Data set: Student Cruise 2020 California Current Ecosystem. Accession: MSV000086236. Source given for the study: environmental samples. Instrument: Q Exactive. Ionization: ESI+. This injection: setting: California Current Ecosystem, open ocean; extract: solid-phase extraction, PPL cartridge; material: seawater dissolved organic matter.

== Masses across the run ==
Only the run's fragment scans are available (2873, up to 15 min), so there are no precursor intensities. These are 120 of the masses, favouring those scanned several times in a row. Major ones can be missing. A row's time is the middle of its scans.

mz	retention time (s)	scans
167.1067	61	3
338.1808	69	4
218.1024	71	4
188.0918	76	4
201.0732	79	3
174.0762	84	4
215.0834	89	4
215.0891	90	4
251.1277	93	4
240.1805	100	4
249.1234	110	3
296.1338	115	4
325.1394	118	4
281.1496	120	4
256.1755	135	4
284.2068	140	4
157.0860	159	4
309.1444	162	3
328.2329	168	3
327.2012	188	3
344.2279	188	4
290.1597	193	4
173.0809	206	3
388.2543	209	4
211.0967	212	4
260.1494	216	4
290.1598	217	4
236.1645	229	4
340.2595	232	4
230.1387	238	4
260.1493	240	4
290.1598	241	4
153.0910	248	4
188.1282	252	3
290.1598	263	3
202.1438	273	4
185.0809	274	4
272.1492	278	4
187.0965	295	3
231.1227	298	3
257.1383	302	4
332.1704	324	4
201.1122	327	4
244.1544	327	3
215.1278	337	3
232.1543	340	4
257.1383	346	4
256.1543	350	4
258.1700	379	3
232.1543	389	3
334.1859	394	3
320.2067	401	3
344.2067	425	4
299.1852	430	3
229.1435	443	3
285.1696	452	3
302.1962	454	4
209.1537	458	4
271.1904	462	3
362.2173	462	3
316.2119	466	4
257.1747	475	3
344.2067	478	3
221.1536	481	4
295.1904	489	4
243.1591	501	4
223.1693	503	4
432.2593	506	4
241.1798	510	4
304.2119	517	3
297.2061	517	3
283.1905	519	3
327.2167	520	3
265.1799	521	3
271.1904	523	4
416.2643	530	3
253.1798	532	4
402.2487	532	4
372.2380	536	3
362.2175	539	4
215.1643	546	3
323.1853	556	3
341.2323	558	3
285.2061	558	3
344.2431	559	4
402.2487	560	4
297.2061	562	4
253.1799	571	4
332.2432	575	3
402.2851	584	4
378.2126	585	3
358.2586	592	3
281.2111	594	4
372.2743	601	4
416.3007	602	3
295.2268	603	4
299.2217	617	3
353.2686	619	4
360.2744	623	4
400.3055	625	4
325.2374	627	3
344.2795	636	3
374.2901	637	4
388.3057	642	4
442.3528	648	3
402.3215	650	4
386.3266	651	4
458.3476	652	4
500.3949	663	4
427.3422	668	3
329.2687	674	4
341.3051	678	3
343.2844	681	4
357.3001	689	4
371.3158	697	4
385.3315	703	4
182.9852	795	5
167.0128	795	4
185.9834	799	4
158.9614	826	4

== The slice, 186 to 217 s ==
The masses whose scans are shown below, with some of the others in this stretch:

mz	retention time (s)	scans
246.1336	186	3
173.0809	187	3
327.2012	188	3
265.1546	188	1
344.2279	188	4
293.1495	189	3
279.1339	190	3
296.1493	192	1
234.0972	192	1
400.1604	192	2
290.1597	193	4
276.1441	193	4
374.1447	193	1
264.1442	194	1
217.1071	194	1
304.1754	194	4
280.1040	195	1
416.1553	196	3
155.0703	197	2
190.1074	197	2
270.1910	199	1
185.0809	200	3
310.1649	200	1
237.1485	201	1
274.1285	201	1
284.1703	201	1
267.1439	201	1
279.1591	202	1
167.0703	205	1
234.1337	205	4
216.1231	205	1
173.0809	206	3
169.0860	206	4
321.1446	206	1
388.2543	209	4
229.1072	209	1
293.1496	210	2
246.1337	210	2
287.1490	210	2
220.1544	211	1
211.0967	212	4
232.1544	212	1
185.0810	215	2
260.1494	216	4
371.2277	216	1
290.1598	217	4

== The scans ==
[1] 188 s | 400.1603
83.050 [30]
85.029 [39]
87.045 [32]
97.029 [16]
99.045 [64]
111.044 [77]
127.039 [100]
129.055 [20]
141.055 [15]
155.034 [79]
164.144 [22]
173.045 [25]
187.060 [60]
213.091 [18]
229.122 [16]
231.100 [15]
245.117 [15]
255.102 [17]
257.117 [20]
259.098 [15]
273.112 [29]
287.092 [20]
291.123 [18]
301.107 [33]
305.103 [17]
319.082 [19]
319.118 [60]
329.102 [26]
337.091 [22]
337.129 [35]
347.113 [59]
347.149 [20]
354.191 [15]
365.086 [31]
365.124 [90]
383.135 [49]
Composition C18H26NO9+; not identified further.
Annotated peaks:
83.050 C5H7O+
85.029 C4H5O2+
87.045 C4H7O2+
97.029 C5H5O2+
99.045 C5H7O2+
111.044 C6H7O2+
127.039 C6H7O3+
129.055 C6H9O3+
141.055 C7H9O3+
155.034 C7H7O4+
164.144 C11H18N+
173.045 C7H9O5+
187.060 C8H11O5+
213.091 C14H13O2+
245.117 C15H17O3+
255.102 C16H15O3+
259.098 C15H15O4+
273.112 C16H17O4+
287.092 C16H15O5+
291.123 C16H19O5+
305.103 C16H17O6+
319.082 C16H15O7+
319.118 C17H19O6+
329.102 C18H17O6+
337.129 C17H21O7+
347.113 C18H19O7+
365.124 C18H21O8+
383.135 C18H23O9+

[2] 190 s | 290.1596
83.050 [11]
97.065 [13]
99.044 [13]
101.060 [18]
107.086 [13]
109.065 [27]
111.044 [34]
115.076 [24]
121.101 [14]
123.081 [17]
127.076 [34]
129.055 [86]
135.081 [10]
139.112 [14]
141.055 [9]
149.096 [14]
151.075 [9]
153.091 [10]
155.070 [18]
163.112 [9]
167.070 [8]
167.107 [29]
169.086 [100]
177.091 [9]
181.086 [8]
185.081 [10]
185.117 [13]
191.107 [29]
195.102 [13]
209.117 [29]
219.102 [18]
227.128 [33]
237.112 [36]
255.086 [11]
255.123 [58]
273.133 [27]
Composition C13H24NO6+; not identified further.
Annotated peaks:
83.050 C5H7O+
97.065 C6H9O+
99.044 C5H7O2+
101.060 C5H9O2+
107.086 C8H11+
109.065 C7H9O+
111.044 C6H7O2+
115.076 C6H11O2+
127.076 C7H11O2+
129.055 C6H9O3+
139.112 C9H15O+
141.055 C7H9O3+
149.096 C10H13O+
151.075 C9H11O2+
153.091 C9H13O2+
155.070 C8H11O3+
163.112 C11H15O+
167.107 C10H15O2+
169.086 C9H13O3+
177.091 C11H13O2+
181.086 C10H13O3+
185.081 C9H13O4+
185.117 C10H17O3+
191.107 C12H15O2+
195.102 C11H15O3+
209.117 C12H17O3+
219.102 C13H15O3+
227.128 C12H19O4+
237.112 C13H17O4+
255.123 C13H19O5+

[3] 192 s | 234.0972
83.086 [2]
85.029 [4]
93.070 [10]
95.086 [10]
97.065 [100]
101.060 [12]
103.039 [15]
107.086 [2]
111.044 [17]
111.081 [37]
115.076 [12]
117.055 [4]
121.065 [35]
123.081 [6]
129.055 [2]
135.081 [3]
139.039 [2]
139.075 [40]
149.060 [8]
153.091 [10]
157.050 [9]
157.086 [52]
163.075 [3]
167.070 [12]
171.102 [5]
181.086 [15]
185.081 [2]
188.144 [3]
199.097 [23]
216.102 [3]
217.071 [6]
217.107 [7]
Ion formula probably C9H16NO6+.
Annotated peaks:
93.070 C7H9+
95.086 C7H11+
97.065 C6H9O+
101.060 C5H9O2+
103.039 C4H7O3+
111.044 C6H7O2+
111.081 C7H11O+
115.076 C6H11O2+
117.055 C5H9O3+
121.065 C8H9O+
139.075 C8H11O2+
157.050 C7H9O4+
157.086 C8H13O3+
217.071 C9H13O6+

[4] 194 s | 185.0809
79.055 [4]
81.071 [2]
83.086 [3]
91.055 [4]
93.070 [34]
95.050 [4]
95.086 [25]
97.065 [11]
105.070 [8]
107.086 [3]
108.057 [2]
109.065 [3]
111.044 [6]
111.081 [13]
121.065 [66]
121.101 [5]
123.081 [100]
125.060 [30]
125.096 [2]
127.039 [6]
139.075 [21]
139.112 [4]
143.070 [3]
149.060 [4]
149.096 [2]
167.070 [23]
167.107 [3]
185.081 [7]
Level 3: related to the [M+H]+ ion of Hydroxyphenyllactic acid, O=C(O)C(O)Cc1ccc(O)cc1, with +H2 (+2.0157 Da). Formula C9H12O4, [M+H]+. Treat the relationship as a lead only.
Annotated peaks:
79.055 C6H7+
81.071 C6H9+
83.086 C6H11+
91.055 C7H7+
93.070 C7H9+
95.050 C6H7O+
95.086 C7H11+
97.065 C6H9O+
109.065 C7H9O+
111.081 C7H11O+
121.065 C8H9O+
125.060 C7H9O2+
139.075 C8H11O2+
149.060 C9H9O2+
167.070 C9H11O3+
185.081 C9H13O4+ precursor

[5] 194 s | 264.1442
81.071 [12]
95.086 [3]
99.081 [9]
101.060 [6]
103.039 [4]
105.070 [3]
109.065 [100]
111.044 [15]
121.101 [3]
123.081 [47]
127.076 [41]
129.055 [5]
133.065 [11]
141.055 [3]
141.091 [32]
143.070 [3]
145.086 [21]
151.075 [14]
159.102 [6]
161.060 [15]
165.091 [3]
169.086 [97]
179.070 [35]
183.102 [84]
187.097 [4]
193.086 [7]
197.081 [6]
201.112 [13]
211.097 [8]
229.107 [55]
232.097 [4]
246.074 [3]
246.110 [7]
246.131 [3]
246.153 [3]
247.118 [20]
Likely formula C11H18O6 ([M+NH4]+, ion C11H22NO6+).
Annotated peaks:
81.071 C6H9+
99.081 C6H11O+
101.060 C5H9O2+
109.065 C7H9O+
111.044 C6H7O2+
127.076 C7H11O2+
129.055 C6H9O3+
133.065 C9H9O+
141.091 C8H13O2+
145.086 C7H13O3+
151.075 C9H11O2+
159.102 C8H15O3+
161.060 C10H9O2+
169.086 C9H13O3+
179.070 C10H11O3+
183.102 C10H15O3+
187.097 C9H15O4+
193.086 C11H13O3+
197.081 C10H13O4+
201.112 C10H17O4+
211.097 C11H15O4+
229.107 C11H17O5+
247.118 C11H19O6+

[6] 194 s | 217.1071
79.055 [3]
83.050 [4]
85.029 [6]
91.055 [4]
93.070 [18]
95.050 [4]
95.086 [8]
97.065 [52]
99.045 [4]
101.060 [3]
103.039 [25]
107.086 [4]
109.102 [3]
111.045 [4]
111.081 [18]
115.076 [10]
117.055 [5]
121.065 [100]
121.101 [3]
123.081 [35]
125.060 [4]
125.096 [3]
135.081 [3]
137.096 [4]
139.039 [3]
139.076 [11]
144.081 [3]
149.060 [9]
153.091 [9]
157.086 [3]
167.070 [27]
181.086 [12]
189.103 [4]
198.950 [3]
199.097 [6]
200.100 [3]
Likely formula C10H16O5 ([M+H]+, ion C10H17O5+).
Annotated peaks:
85.029 C4H5O2+
91.055 C7H7+
93.070 C7H9+
95.086 C7H11+
97.065 C6H9O+
103.039 C4H7O3+
111.081 C7H11O+
115.076 C6H11O2+
117.055 C5H9O3+
121.065 C8H9O+
125.060 C7H9O2+
139.076 C8H11O2+
149.060 C9H9O2+
153.091 C9H13O2+
167.070 C9H11O3+
181.086 C10H13O3+
199.097 C10H15O4+

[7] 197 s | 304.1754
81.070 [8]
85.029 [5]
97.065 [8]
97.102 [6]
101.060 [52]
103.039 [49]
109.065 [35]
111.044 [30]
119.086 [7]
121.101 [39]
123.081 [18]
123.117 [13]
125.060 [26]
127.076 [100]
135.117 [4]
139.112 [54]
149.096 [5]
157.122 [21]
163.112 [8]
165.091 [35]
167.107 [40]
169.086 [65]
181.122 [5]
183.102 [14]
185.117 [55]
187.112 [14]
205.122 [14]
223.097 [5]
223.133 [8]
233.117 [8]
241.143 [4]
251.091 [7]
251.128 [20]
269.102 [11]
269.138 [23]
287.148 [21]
Composition C14H26NO6+; not identified further.
Annotated peaks:
81.070 C6H9+
85.029 C4H5O2+
97.065 C6H9O+
97.102 C7H13+
101.060 C5H9O2+
103.039 C4H7O3+
109.065 C7H9O+
111.044 C6H7O2+
119.086 C9H11+
125.060 C7H9O2+
127.076 C7H11O2+
139.112 C9H15O+
149.096 C10H13O+
157.122 C9H17O2+
163.112 C11H15O+
165.091 C10H13O2+
167.107 C10H15O2+
169.086 C9H13O3+
181.122 C11H17O2+
183.102 C10H15O3+
185.117 C10H17O3+
187.112 C13H15O+
205.122 C13H17O2+
223.097 C12H15O4+
223.133 C13H19O3+
233.117 C14H17O3+
241.143 C13H21O4+
251.128 C14H19O4+

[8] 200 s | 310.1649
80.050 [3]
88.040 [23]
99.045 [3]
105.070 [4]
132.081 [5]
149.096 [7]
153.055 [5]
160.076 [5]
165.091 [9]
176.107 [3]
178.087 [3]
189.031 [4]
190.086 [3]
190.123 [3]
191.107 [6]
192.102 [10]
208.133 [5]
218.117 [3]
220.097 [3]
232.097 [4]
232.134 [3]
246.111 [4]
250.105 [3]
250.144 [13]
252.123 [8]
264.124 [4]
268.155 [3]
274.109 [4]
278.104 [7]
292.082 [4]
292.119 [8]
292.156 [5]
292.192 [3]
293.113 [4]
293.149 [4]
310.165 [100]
Composition C16H24NO5+; not identified further.
Annotated peaks:
80.050 C5H6N+
88.040 C3H6NO2+
99.045 C5H7O2+
105.070 C8H9+
132.081 C9H10N+
149.096 C10H13O+
153.055 C8H9O3+
160.076 C10H10NO+
165.091 C10H13O2+
176.107 C11H14NO+
178.087 C10H12NO2+
190.086 C11H12NO2+
190.123 C12H16NO+
191.107 C12H15O2+
192.102 C11H14NO2+
208.133 C12H18NO2+
218.117 C13H16NO2+
220.097 C12H14NO3+
232.097 C13H14NO3+
232.134 C14H18NO2+
250.144 C14H20NO3+
252.123 C13H18NO4+
264.124 C14H18NO4+
268.155 C14H22NO4+
292.156 C16H22NO4+
310.165 C16H24NO5+ precursor

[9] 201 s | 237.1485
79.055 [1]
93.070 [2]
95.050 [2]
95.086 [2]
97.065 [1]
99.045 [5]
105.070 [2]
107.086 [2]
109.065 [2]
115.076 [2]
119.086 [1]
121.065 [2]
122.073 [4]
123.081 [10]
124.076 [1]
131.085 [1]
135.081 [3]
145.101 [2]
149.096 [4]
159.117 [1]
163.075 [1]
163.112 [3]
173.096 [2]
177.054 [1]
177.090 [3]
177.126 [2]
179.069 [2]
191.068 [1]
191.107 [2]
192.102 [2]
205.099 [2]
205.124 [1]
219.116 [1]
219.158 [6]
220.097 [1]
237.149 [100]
Composition C14H21O3+; not identified further.
Annotated peaks:
79.055 C6H7+
93.070 C7H9+
95.050 C6H7O+
95.086 C7H11+
97.065 C6H9O+
99.045 C5H7O2+
105.070 C8H9+
107.086 C8H11+
109.065 C7H9O+
115.076 C6H11O2+
119.086 C9H11+
121.065 C8H9O+
122.073 C8H10O+•
131.085 C10H11+
145.101 C11H13+
149.096 C10H13O+
159.117 C12H15+
163.075 C10H11O2+
163.112 C11H15O+
191.107 C12H15O2+
205.124 C13H17O2+
237.149 C14H21O3+ precursor

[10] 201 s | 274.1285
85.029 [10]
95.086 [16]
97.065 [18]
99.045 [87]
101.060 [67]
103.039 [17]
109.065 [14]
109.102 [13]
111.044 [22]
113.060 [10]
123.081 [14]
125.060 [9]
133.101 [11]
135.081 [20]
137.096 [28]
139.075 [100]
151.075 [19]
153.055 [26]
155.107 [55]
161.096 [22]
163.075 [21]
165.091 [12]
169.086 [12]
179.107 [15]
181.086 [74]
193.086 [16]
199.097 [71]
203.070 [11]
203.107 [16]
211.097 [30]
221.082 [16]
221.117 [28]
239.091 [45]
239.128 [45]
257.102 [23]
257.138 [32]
Likely formula C12H16O6 ([M+NH4]+, ion C12H20NO6+).
Annotated peaks:
85.029 C4H5O2+
95.086 C7H11+
97.065 C6H9O+
99.045 C5H7O2+
101.060 C5H9O2+
103.039 C4H7O3+
109.065 C7H9O+
109.102 C8H13+
111.044 C6H7O2+
113.060 C6H9O2+
125.060 C7H9O2+
139.075 C8H11O2+
151.075 C9H11O2+
153.055 C8H9O3+
155.107 C9H15O2+
161.096 C11H13O+
163.075 C10H11O2+
165.091 C10H13O2+
169.086 C9H13O3+
179.107 C11H15O2+
181.086 C10H13O3+
193.086 C11H13O3+
199.097 C10H15O4+
203.070 C12H11O3+
211.097 C11H15O4+
221.082 C12H13O4+
239.091 C12H15O5+
257.102 C12H17O6+

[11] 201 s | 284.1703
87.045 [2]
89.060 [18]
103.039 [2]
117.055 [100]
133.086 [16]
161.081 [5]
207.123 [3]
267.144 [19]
Tentatively COC(=O)COCCOCCOCCOCCO (C11H22O7, [M+NH4]+). Likely class: Carboxylic acids and derivatives.
Annotated peaks:
89.060 C4H9O2+
117.055 C5H9O3+
267.144 C11H23O7+
Possible structures for C11H22O7 [M+NH4]+ (probability):
COC(=O)COCCOCCOCCOCCO: 0.69
something else: 0.31

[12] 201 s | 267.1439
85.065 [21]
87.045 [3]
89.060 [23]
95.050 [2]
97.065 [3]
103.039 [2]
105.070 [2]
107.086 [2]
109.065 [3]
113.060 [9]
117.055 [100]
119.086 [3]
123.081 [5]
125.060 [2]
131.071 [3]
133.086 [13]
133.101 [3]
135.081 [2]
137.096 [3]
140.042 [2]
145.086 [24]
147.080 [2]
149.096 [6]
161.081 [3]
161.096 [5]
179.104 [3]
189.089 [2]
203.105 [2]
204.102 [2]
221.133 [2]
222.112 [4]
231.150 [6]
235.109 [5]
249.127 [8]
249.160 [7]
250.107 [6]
Appears at about the same time as scan 11, and the two masses fit one molecule, C11H22O7, as [M+NH4]+ there and [M+H]+ here. So this ion is probably C11H23O7+.
Annotated peaks:
85.065 C5H9O+
89.060 C4H9O2+
113.060 C6H9O2+
117.055 C5H9O3+
145.086 C7H13O3+
149.096 C10H13O+

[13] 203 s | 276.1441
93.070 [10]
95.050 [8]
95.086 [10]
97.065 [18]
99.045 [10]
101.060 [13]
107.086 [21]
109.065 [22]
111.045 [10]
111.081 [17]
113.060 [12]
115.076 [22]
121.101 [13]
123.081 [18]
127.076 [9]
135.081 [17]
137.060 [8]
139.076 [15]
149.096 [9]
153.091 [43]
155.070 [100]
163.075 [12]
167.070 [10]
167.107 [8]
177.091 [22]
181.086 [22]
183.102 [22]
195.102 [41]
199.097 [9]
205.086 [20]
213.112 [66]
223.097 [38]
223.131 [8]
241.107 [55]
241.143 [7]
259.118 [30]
Composition C12H22NO6+; not identified further.
Annotated peaks:
93.070 C7H9+
95.050 C6H7O+
95.086 C7H11+
97.065 C6H9O+
99.045 C5H7O2+
101.060 C5H9O2+
107.086 C8H11+
109.065 C7H9O+
111.045 C6H7O2+
111.081 C7H11O+
113.060 C6H9O2+
115.076 C6H11O2+
127.076 C7H11O2+
137.060 C8H9O2+
139.076 C8H11O2+
149.096 C10H13O+
153.091 C9H13O2+
155.070 C8H11O3+
163.075 C10H11O2+
167.070 C9H11O3+
167.107 C10H15O2+
177.091 C11H13O2+
181.086 C10H13O3+
183.102 C10H15O3+
195.102 C11H15O3+
199.097 C10H15O4+
205.086 C12H13O3+
213.112 C11H17O4+
223.097 C12H15O4+
241.107 C12H17O5+
259.118 C12H19O6+

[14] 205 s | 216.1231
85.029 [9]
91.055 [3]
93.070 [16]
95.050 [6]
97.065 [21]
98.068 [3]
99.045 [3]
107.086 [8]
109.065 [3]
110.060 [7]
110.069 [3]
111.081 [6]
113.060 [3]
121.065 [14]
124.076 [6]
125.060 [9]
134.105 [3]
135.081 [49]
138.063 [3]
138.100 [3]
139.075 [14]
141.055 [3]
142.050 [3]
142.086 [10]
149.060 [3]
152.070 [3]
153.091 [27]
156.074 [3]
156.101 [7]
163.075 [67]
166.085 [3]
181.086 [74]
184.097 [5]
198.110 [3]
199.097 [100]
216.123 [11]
Composition C10H18NO4+; not identified further.
Annotated peaks:
85.029 C4H5O2+
93.070 C7H9+
95.050 C6H7O+
97.065 C6H9O+
107.086 C8H11+
111.081 C7H11O+
121.065 C8H9O+
125.060 C7H9O2+
139.075 C8H11O2+
153.091 C9H13O2+
163.075 C10H11O2+
181.086 C10H13O3+
184.097 C9H14NO3+
199.097 C10H15O4+
216.123 C10H18NO4+ precursor

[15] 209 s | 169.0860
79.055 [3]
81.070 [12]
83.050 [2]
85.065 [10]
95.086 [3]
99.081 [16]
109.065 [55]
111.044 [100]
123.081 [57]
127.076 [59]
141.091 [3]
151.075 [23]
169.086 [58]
Composition C9H13O3+; not identified further.
Annotated peaks:
81.070 C6H9+
85.065 C5H9O+
99.081 C6H11O+
109.065 C7H9O+
111.044 C6H7O2+
127.076 C7H11O2+
151.075 C9H11O2+
169.086 C9H13O3+ precursor

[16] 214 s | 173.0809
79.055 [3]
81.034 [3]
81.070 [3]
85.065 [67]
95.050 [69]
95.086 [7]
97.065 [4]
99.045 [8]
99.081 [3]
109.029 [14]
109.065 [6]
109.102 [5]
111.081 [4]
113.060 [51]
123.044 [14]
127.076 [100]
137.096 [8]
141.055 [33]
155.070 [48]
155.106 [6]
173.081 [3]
Composition C8H13O4+; not identified further.
Annotated peaks:
85.065 C5H9O+
95.050 C6H7O+
95.086 C7H11+
99.045 C5H7O2+
109.029 C6H5O2+
109.065 C7H9O+
111.081 C7H11O+
113.060 C6H9O2+
123.044 C7H7O2+
127.076 C7H11O2+
141.055 C7H9O3+
155.070 C8H11O3+
173.081 C8H13O4+ precursor

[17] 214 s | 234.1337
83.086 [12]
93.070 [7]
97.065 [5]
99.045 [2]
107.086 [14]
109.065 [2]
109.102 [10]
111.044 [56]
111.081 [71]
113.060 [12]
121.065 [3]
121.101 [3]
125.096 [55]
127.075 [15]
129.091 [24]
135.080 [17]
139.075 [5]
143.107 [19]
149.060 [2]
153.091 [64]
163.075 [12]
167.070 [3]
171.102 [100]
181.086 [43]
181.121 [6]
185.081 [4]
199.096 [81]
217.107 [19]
Likely formula C10H16O5 ([M+NH4]+, ion C10H20NO5+).
Annotated peaks:
83.086 C6H11+
93.070 C7H9+
97.065 C6H9O+
107.086 C8H11+
109.102 C8H13+
111.044 C6H7O2+
111.081 C7H11O+
113.060 C6H9O2+
127.075 C7H11O2+
129.091 C7H13O2+
139.075 C8H11O2+
143.107 C8H15O2+
153.091 C9H13O2+
163.075 C10H11O2+
171.102 C9H15O3+
181.086 C10H13O3+
185.081 C9H13O4+
199.096 C10H15O4+
217.107 C10H17O5+

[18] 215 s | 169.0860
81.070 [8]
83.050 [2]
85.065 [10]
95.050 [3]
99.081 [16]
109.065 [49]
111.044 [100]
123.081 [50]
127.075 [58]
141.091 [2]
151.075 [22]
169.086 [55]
Composition C9H13O3+; not identified further.
Annotated peaks:
81.070 C6H9+
85.065 C5H9O+
99.081 C6H11O+
109.065 C7H9O+
111.044 C6H7O2+
127.075 C7H11O2+
151.075 C9H11O2+
169.086 C9H13O3+ precursor

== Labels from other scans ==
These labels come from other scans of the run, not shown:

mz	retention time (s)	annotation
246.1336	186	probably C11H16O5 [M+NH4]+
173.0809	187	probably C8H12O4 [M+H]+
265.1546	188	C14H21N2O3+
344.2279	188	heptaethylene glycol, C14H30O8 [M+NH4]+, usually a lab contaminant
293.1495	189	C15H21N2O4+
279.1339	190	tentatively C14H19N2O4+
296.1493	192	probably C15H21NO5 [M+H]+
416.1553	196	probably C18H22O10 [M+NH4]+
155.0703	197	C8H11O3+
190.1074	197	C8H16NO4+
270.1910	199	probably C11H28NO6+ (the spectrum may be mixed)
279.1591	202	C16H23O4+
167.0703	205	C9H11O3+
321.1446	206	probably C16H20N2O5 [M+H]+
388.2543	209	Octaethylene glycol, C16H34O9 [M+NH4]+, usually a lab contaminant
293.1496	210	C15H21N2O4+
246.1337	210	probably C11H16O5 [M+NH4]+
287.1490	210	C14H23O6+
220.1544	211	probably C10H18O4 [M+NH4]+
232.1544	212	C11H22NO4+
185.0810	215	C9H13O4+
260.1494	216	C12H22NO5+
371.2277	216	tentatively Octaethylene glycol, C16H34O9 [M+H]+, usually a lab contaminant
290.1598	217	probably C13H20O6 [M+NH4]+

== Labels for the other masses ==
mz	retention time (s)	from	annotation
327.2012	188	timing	probably [M+H]+ of the molecule that gives 344.2279 (heptaethylene glycol), usually a lab contaminant
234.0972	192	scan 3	tentatively C9H16NO6+
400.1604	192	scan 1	C18H26NO9+
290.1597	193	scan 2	C13H24NO6+
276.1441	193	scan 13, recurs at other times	C12H22NO6+ (perhaps background, or a peak's tail)
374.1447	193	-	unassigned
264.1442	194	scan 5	probably C11H18O6 [M+NH4]+
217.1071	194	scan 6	probably C10H16O5 [M+H]+
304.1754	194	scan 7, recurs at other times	C14H26NO6+ (perhaps background, or a peak's tail)
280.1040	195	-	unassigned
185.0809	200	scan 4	probably C9H12O4 [M+H]+
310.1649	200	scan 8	C16H24NO5+
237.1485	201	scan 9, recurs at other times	C14H21O3+ (perhaps background, or a peak's tail)
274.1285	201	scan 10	probably C12H16O6 [M+NH4]+
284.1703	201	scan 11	tentatively COC(=O)COCCOCCOCCOCCO, C11H22O7 [M+NH4]+, usually a lab contaminant
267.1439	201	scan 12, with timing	probably [M+H]+ of the molecule that gives 284.1703 (tentatively COC(=O)COCCOCCOCCOCCO), usually a lab contaminant
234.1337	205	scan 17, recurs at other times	probably C10H16O5 [M+NH4]+ (perhaps background, or a peak's tail)
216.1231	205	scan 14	C10H18NO4+
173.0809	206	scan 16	C8H13O4+
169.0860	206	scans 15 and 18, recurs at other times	C9H13O3+ (perhaps background, or a peak's tail)
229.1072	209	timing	probably [M+H]+ of the molecule that gives 246.1337 (C11H16O5)
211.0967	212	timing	probably [M+H-H2O]+ of the molecule that gives 246.1337 (C11H16O5)

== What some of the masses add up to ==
- At 188 s, 2 masses probably come from one molecule, heptaethylene glycol (C14H30O8), usually a lab contaminant: 344.2279 [M+NH4]+ and 327.2012 [M+H]+.
- At 201 s, 2 masses probably come from one molecule, tentatively COC(=O)COCCOCCOCCOCCO (C11H22O7), usually a lab contaminant: 284.1703 [M+NH4]+ and 267.1439 [M+H]+.
- At 210 s, 3 masses probably come from one molecule, C11H16O5: 246.1337 [M+NH4]+, 229.1072 [M+H]+ and 211.0967 [M+H-H2O]+.